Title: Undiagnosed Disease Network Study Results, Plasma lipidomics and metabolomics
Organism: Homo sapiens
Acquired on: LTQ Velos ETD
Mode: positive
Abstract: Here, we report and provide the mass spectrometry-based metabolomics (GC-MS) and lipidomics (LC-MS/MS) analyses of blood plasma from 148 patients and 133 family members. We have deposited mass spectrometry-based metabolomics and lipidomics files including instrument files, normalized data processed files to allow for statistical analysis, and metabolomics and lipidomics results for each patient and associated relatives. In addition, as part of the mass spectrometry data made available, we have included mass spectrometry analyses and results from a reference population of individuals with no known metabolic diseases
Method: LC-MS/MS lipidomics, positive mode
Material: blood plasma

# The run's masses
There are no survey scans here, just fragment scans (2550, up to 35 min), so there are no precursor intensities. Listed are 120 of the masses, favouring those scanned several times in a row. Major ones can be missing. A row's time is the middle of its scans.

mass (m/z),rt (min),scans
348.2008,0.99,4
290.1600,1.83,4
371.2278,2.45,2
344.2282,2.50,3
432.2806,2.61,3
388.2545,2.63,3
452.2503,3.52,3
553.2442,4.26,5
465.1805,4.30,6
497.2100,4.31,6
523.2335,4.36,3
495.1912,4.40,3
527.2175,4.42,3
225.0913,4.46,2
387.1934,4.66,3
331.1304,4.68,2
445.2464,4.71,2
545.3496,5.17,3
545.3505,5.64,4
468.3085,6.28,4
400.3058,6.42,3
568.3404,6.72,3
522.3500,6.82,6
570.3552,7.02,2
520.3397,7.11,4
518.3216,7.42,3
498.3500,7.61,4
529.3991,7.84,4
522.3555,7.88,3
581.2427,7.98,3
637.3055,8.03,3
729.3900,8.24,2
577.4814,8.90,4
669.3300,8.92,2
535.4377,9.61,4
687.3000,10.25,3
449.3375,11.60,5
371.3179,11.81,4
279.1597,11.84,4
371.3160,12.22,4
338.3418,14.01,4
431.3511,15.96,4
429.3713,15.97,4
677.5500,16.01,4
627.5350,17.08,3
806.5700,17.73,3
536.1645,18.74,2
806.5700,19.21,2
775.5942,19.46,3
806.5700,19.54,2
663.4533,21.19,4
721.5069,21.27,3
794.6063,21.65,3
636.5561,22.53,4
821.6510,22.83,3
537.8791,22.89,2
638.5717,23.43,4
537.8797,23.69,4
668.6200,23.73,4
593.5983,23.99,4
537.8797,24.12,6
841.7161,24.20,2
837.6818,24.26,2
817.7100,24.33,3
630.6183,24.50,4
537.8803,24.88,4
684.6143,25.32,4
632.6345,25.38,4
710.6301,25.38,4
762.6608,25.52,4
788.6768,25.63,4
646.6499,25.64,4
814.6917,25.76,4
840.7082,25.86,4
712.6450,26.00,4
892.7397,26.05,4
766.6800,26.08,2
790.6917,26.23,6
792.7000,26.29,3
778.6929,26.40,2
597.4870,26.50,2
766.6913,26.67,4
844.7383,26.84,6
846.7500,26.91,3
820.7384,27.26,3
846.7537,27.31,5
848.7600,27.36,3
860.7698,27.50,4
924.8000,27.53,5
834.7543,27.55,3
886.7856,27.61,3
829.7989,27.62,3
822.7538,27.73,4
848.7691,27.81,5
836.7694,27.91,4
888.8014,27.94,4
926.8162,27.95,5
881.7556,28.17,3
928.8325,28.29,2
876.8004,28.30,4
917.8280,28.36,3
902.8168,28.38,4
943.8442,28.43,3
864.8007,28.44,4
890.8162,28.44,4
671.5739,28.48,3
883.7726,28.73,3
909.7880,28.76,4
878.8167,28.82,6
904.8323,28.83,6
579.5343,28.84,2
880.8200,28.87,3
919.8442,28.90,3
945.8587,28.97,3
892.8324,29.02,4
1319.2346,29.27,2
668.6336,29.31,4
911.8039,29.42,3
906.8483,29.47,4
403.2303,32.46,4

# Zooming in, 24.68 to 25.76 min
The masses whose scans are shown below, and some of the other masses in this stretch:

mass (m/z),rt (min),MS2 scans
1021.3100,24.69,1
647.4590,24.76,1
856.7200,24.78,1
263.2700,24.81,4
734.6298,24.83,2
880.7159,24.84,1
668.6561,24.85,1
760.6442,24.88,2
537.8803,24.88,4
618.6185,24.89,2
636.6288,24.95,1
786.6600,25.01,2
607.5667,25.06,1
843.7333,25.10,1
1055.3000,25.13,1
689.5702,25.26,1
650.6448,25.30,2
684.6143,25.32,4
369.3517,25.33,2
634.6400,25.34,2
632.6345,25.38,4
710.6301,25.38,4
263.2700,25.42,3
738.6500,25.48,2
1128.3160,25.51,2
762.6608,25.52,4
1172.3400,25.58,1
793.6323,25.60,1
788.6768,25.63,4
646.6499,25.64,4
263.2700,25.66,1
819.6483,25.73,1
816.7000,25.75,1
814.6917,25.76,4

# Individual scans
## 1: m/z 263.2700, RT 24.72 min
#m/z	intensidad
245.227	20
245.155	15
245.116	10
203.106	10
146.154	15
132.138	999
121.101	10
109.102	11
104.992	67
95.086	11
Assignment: Best ion formula, uncertain: C14H35N2O2+.
Peak assignments:
- m/z 132.138 C7H18NO+ loss of C7H17NO

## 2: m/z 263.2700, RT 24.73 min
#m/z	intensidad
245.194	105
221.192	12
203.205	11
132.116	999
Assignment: Best ion formula, uncertain: C14H35N2O2+. This scan alone may not settle the call.

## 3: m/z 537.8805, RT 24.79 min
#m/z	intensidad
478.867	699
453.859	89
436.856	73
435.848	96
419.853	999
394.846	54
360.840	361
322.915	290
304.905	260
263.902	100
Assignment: Reads as inorganic or metal-containing ion.

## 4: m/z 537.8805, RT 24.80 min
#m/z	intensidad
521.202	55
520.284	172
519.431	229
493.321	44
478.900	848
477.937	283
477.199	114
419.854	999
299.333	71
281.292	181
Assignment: Reads as inorganic or metal-containing ion. This scan alone may not settle the call.

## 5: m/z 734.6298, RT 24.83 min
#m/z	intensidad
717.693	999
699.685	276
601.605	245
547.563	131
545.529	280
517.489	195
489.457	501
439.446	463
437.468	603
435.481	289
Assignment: Composition C45H84NO6+; not identified further. This scan alone may not settle the call.

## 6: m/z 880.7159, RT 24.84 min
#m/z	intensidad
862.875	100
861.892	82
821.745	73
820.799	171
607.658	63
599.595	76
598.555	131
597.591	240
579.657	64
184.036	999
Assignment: Best ion formula, uncertain: C52H99NO7P+.

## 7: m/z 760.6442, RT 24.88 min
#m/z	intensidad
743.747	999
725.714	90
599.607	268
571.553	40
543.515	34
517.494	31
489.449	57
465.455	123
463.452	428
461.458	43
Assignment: Best ion formula, uncertain: C47H86NO6+. Much of the strong signal is not assigned to this ion.

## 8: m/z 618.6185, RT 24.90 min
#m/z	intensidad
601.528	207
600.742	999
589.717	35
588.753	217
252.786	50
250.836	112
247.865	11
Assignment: Composition C41H80NO2+; not identified further. This scan alone may not settle the call. Much of the strong signal is not assigned to this ion.

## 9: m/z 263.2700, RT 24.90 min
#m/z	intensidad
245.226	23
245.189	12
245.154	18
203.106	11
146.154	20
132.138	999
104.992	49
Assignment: Best ion formula, uncertain: C14H35N2O2+.
Peak assignments:
- m/z 132.138 C7H18NO+ loss of C7H17NO

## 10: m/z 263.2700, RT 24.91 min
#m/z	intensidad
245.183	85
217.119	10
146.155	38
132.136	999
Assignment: Best ion formula, uncertain: C14H35N2O2+. This scan alone may not settle the call. Much of the strong signal is not assigned to this ion.

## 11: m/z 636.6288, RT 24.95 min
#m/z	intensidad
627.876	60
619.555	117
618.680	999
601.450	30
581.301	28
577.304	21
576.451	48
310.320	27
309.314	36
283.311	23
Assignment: Best ion formula, uncertain: C41H82NO3+. This scan alone may not settle the call. Much of the strong signal is not assigned to this ion.

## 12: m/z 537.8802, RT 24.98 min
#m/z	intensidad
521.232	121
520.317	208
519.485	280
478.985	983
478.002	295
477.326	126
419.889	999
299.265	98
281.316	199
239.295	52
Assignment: Reads as inorganic or metal-containing ion. This scan alone may not settle the call.

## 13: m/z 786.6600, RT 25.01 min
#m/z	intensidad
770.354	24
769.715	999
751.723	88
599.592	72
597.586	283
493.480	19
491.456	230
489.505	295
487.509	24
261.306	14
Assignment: Composition C49H88NO6+; not identified further. This scan alone may not settle the call. Much of the strong signal is not assigned to this ion.

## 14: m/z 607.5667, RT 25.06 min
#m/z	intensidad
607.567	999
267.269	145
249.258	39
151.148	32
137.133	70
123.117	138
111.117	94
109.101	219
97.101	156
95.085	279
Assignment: Composition C39H75O4+; not identified further. Likely class: Glycerolipids.
Peak assignments:
- m/z 607.567 precursor
- m/z 267.269 C18H35O+
- m/z 249.258 C18H33+
- m/z 151.148 C11H19+
- m/z 137.133 C10H17+
- m/z 123.117 C9H15+
- m/z 111.117 C8H15+
- m/z 109.101 C8H13+
- m/z 97.101 C7H13+
- m/z 95.085 C7H11+

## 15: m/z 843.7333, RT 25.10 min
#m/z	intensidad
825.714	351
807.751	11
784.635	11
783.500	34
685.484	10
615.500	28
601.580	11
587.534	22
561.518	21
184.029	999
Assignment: Probably SM 44:1;O2, C49H99N2O6P, as [M+H]+. This scan alone may not settle the call.
Peak assignments:
- m/z 184.029 C8H9O3P+•

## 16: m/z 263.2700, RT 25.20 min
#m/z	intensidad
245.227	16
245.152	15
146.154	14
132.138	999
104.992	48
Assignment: Best ion formula, uncertain: C14H35N2O2+.
Peak assignments:
- m/z 132.138 C7H18NO+ loss of C7H17NO

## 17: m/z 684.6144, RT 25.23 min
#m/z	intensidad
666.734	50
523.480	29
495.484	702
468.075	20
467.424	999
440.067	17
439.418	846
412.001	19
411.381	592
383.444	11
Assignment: Best ion formula, uncertain: C41H82NO6+. This scan alone may not settle the call.

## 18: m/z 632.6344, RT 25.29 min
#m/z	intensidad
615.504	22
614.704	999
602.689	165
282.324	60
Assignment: Best ion formula, uncertain: C42H82NO2+. This scan alone may not settle the call. Much of the strong signal is not assigned to this ion.

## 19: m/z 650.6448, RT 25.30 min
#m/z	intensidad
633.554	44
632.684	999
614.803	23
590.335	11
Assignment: Best ion formula, uncertain: C42H84NO3+. Much of the strong signal is not assigned to this ion.

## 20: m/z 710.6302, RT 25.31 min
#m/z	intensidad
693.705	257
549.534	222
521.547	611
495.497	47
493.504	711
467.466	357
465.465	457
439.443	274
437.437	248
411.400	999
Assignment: Composition C43H84NO6+; not identified further. This scan alone may not settle the call.

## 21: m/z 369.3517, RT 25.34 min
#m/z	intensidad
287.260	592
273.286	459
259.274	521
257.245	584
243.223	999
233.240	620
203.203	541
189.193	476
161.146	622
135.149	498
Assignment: Composition C27H45+; not identified further. This scan alone may not settle the call. Much of the strong signal is not assigned to this ion.

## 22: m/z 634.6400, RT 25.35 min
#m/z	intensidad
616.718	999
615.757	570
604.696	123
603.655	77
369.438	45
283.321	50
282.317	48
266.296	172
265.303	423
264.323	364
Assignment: Best ion formula, uncertain: C42H82NO2+. The selected precursor is its M+2 isotope peak.

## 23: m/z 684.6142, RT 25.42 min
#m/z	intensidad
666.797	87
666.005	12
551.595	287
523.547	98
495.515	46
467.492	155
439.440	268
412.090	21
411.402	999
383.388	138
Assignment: Best ion formula, uncertain: C41H82NO6+. This scan alone may not settle the call.

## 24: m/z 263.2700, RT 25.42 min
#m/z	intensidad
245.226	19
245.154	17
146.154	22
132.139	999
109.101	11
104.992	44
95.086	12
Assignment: Best ion formula, uncertain: C14H35N2O2+.
Peak assignments:
- m/z 132.139 C7H18NO+ loss of C7H17NO

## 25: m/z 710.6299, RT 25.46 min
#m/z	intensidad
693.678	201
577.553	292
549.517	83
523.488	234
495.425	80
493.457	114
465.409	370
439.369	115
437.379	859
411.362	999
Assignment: Best ion formula, uncertain: C43H84NO6+. This scan alone may not settle the call. Much of the strong signal is not assigned to this ion.

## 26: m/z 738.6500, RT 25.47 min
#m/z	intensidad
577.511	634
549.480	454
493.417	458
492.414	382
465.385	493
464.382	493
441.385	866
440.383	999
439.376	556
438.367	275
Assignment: No confident formula. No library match.

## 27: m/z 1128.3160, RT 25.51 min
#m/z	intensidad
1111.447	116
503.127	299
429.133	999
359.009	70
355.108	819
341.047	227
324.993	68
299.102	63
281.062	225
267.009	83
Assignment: Reads as siloxane background ion. This scan alone may not settle the call.

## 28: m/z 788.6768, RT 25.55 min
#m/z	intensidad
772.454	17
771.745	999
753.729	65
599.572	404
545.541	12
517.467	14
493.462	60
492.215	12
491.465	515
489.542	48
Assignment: Composition C49H90NO6+; not identified further. This scan alone may not settle the call. Much of the strong signal is not assigned to this ion.

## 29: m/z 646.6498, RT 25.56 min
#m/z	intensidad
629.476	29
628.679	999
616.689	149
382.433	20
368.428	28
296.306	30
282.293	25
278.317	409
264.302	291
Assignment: Reads as inorganic or metal-containing ion.

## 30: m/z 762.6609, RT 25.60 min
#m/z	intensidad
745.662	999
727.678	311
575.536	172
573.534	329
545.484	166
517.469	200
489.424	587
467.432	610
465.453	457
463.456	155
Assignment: Best ion formula, uncertain: C47H88NO6+.
Peak assignments:
- m/z 745.662 C47H87NO5+•
- m/z 545.484 C35H63NO3+•

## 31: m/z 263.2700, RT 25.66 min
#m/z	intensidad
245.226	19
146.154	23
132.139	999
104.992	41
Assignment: Best ion formula, uncertain: C14H35N2O2+.
Peak assignments:
- m/z 132.139 C7H18NO+ loss of C7H17NO

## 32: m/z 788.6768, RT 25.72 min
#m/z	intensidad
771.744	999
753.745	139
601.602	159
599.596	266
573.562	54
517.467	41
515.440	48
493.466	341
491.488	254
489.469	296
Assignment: Best ion formula, uncertain: C49H90NO6+.

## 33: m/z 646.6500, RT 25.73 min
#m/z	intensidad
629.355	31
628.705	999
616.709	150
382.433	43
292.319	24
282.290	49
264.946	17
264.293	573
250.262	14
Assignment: Composition C43H84NO2+; not identified further. This scan alone may not settle the call. Much of the strong signal is not assigned to this ion.

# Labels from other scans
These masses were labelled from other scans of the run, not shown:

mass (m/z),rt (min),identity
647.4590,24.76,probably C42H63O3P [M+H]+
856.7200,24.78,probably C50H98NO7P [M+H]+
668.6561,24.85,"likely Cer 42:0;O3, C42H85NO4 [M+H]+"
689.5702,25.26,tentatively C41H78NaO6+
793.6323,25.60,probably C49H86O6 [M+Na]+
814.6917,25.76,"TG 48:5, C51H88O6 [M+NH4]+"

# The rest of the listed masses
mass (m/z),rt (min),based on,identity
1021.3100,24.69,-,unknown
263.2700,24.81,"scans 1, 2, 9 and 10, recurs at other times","tentatively C14H35N2O2+ (perhaps background, or a peak's tail)"
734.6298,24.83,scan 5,probably C45H84NO6+
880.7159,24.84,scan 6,tentatively C52H99NO7P+
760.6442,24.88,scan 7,tentatively C47H86NO6+ (the spectrum may be mixed)
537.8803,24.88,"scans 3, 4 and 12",probably an inorganic or metal-containing ion
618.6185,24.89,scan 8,probably C41H80NO2+ (the spectrum may be mixed)
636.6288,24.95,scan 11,tentatively C41H82NO3+ (the spectrum may be mixed)
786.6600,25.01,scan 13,probably C49H88NO6+ (the spectrum may be mixed)
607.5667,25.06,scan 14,C39H75O4+
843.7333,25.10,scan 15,"likely SM 44:1;O2, C49H99N2O6P [M+H]+"
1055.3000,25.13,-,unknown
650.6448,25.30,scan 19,tentatively C42H84NO3+ (the spectrum may be mixed)
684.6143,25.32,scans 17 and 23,tentatively C41H82NO6+
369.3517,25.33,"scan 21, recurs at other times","probably C27H45+ (the spectrum may be mixed) (perhaps background, or a peak's tail)"
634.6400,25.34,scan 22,perhaps an isotope peak of C42H82NO2+
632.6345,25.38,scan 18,tentatively C42H82NO2+ (the spectrum may be mixed)
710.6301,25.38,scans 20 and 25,probably C43H84NO6+
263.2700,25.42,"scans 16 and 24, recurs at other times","tentatively C14H35N2O2+ (perhaps background, or a peak's tail)"
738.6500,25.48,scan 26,unknown
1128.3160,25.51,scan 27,probably a siloxane background ion
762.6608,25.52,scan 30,tentatively C47H88NO6+
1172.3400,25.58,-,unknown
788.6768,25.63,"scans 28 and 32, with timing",probably [M+NH4]+ of the molecule that gives 793.6323 (C49H86O6)
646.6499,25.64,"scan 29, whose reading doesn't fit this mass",unknown
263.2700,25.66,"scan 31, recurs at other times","tentatively C14H35N2O2+ (perhaps background, or a peak's tail)"
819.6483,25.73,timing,probably [M+Na]+ of the molecule that gives 814.6917 (TG 48:5)
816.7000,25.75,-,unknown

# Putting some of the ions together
- At 25.60 min, 2 masses probably come from one molecule, C49H86O6: 793.6323 [M+Na]+ and 788.6768 [M+NH4]+.
- At 25.76 min, 2 masses probably come from one molecule, TG 48:5 (C51H88O6): 814.6917 [M+NH4]+ and 819.6483 [M+Na]+.